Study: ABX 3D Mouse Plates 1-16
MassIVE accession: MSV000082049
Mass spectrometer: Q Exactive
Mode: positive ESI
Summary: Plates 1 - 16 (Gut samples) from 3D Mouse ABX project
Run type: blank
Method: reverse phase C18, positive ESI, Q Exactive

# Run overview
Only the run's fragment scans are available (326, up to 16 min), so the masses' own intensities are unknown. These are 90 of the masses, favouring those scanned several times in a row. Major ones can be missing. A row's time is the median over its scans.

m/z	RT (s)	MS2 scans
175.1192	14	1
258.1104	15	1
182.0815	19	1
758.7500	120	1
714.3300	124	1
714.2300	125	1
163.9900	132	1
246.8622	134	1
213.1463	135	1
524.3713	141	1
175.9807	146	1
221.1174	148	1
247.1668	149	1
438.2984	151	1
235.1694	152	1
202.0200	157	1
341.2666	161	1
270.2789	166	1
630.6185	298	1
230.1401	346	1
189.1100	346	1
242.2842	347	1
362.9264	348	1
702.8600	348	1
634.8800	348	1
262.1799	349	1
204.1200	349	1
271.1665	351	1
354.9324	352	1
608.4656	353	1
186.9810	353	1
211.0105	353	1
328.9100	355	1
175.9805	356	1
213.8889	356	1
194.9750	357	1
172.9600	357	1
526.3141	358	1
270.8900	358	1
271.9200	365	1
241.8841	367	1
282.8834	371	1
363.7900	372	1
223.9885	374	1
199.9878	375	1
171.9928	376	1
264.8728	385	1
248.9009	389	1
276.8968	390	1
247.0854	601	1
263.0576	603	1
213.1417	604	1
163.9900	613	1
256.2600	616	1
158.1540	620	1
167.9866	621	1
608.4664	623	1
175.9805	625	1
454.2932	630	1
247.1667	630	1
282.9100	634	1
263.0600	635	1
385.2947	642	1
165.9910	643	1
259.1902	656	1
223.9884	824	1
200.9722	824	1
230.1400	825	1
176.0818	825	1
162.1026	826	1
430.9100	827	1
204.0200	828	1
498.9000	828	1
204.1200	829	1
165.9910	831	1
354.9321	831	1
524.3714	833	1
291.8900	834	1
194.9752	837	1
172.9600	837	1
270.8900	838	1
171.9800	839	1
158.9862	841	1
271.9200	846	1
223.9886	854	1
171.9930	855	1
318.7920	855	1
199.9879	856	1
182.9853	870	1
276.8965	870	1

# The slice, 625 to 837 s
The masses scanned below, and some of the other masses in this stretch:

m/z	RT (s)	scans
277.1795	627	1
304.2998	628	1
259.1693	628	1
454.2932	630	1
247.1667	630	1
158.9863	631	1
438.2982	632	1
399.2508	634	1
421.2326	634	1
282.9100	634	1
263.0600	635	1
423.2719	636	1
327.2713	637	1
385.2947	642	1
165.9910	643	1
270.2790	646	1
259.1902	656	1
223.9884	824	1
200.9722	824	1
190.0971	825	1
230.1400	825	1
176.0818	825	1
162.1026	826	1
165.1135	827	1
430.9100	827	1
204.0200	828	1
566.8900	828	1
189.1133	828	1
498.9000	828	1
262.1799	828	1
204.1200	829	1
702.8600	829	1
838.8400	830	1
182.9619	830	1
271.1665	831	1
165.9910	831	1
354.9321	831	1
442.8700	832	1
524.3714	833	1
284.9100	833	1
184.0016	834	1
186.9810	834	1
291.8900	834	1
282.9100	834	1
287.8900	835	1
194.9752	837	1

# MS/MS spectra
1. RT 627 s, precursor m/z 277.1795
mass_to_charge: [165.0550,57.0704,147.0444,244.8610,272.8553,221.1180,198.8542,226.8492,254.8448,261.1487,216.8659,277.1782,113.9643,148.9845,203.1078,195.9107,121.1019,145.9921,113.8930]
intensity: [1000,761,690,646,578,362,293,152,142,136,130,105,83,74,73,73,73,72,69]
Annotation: Composition C17H25O3+; not identified further.

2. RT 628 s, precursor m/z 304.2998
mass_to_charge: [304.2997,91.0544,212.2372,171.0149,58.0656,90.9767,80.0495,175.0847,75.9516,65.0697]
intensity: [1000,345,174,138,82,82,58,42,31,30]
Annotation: Tentatively Benzododecinium, CCCCCCCCCCCC[N+](C)(C)Cc1ccccc1 or a related isomer (C21H38N, [M]+). Likely class: Benzene and substituted derivatives.

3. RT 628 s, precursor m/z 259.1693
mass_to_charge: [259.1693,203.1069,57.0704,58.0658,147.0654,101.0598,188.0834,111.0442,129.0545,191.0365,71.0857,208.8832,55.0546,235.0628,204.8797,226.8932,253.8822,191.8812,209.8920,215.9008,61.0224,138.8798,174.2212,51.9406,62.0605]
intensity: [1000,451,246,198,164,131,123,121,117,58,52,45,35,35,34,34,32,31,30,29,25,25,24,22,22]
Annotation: Best ion formula, uncertain: C17H23O2+.

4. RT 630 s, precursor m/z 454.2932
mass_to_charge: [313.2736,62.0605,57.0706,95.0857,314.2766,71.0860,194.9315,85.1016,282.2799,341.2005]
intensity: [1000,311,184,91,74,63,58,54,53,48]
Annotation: LPE 16:0, C21H44NO7P, [M+H]+; lysophosphatidylethanolamine by its class-specific fragments. Branching and the place of the chain on the backbone are not determined.

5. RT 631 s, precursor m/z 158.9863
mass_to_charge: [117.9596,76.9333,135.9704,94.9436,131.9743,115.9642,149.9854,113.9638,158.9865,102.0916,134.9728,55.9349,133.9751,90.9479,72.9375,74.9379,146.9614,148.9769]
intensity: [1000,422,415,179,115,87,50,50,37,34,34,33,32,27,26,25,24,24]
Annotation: Likely inorganic or metal-containing ion.

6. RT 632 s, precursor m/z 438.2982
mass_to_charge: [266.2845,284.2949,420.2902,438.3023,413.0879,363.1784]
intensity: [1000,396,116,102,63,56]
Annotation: Lipid LPE O-16:1 (C21H44NO6P, [M+H]+); chains and positions are not fixed.

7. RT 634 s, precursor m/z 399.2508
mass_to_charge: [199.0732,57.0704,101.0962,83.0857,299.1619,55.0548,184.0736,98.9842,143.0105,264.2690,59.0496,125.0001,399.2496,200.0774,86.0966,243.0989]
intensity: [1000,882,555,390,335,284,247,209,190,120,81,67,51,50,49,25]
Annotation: Tri(butoxyethyl)phosphate, CCCCOCCOP(=O)(OCCOCCCC)OCCOCCCC or a close isomer (C18H39O7P, [M+H]+). Likely class: Organic phosphoric acids and derivatives.
Chance of each structure for C18H39O7P [M+H]+:
- Tri(butoxyethyl)phosphate, CCCCOCCOP(=O)(OCCOCCCC)OCCOCCCC 0.48
- something else 0.52

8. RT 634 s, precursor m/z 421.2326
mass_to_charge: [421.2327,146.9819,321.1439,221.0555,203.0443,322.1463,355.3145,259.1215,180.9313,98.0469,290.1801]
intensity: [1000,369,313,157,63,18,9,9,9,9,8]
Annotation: Comes out with scan 7, and the two masses fit one molecule, C18H39O7P, as [M+H]+ there and [M+Na]+ here. That would make the ion C18H39NaO7P+.

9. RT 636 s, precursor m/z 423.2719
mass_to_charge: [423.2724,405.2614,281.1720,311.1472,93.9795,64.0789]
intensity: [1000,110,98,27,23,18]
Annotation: Fragment formulas: 405.2614 C22H38NaO5+, 311.1472 C14H24NaO6+, 281.1720 C14H26NaO4+. Composition C22H40NaO6+; not identified further.

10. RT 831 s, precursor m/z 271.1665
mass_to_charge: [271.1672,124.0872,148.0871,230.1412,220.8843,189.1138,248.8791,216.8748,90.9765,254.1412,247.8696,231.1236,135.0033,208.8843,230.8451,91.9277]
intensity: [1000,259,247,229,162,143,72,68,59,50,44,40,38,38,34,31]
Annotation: Composition C14H19N6+; not identified further. Another ion of the same compound would help confirm this.

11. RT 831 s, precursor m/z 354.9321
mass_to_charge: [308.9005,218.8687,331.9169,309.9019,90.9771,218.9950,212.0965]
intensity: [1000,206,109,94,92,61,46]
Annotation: Likely inorganic or metal-containing ion.

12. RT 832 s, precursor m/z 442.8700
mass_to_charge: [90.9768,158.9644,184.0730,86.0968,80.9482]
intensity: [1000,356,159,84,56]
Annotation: Likely inorganic or metal-containing ion.

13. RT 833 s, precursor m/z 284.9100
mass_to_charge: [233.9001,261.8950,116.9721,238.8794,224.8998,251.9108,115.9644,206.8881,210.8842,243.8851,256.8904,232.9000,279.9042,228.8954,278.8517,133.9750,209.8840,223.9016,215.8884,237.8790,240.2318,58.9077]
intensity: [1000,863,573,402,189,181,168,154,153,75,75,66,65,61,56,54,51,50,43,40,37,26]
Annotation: Likely inorganic or metal-containing ion.

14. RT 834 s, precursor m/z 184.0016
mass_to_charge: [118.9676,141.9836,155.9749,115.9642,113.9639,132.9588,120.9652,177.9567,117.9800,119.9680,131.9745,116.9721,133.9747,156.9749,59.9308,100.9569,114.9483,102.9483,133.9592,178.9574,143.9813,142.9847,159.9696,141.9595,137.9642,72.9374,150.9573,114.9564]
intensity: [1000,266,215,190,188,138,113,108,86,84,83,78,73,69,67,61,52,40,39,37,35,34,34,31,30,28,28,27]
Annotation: Likely inorganic or metal-containing ion.

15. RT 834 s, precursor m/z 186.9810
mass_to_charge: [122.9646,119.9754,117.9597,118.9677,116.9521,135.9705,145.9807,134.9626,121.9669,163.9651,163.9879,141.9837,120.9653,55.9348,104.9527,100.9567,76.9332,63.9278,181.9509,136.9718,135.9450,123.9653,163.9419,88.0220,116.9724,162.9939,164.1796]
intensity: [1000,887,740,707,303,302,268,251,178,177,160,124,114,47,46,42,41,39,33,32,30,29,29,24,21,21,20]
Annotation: Likely inorganic or metal-containing ion.

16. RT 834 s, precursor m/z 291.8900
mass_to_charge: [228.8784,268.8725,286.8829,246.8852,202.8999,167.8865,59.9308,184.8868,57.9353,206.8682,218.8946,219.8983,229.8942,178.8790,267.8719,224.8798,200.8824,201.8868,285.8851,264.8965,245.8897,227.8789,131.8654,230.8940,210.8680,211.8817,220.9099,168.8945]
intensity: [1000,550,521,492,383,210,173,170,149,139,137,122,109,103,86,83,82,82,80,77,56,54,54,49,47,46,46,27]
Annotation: Likely inorganic or metal-containing ion.

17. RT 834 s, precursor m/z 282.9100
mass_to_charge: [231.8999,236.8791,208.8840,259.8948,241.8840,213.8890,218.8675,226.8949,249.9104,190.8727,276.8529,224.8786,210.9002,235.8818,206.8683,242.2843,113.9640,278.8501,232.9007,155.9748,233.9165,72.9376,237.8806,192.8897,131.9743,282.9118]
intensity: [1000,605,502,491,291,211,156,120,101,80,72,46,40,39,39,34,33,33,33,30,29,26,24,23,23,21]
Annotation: Likely inorganic or metal-containing ion.

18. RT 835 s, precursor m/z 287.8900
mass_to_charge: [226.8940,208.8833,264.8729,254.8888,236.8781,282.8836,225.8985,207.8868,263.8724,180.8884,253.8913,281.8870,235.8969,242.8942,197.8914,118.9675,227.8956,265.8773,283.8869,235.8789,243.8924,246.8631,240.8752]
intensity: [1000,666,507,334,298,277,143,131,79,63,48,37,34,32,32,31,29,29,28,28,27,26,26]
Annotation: Likely inorganic or metal-containing ion.

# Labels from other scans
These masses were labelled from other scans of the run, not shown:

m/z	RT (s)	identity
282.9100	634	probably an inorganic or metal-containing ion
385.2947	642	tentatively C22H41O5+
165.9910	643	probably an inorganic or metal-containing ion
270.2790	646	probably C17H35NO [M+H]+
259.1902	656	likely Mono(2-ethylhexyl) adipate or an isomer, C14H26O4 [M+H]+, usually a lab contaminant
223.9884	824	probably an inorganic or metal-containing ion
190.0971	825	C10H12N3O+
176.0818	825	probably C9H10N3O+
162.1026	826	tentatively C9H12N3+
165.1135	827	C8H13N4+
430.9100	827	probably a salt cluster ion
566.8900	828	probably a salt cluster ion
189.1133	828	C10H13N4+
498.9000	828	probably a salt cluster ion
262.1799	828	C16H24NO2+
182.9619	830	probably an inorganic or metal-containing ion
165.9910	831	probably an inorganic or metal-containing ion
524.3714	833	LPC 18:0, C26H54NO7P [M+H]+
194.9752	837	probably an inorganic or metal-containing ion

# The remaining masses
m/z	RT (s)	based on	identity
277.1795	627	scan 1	C17H25O3+
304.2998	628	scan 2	tentatively Benzododecinium or an isomer, C21H38N [M]+, usually a lab contaminant
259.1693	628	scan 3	tentatively C17H23O2+
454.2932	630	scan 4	LPE 16:0, C21H44NO7P [M+H]+
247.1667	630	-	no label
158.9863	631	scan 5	probably an inorganic or metal-containing ion
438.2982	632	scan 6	LPE O-16:1, C21H44NO6P [M+H]+
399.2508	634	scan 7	Tri(butoxyethyl)phosphate or an isomer, C18H39O7P [M+H]+, usually a lab contaminant
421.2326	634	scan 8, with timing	probably [M+Na]+ of the molecule that gives 399.2508 (Tri(butoxyethyl)phosphate or an isomer), usually a lab contaminant
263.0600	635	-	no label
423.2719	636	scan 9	C22H40NaO6+
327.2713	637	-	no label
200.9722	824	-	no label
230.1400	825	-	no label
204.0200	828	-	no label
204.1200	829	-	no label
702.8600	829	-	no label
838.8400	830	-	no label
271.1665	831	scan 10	probably C14H19N6+
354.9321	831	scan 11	probably an inorganic or metal-containing ion
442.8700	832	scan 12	probably an inorganic or metal-containing ion
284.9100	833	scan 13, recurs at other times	probably an inorganic or metal-containing ion (perhaps background, or a peak's tail)
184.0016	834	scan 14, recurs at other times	probably an inorganic or metal-containing ion (perhaps background, or a peak's tail)
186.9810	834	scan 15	probably an inorganic or metal-containing ion
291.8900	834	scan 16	probably an inorganic or metal-containing ion
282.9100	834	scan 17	probably an inorganic or metal-containing ion
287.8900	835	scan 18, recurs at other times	probably an inorganic or metal-containing ion (perhaps background, or a peak's tail)

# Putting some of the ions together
- At 634 s, 2 masses probably come from one molecule, Tri(butoxyethyl)phosphate or an isomer (C18H39O7P), usually a lab contaminant: 399.2508 [M+H]+ and 421.2326 [M+Na]+.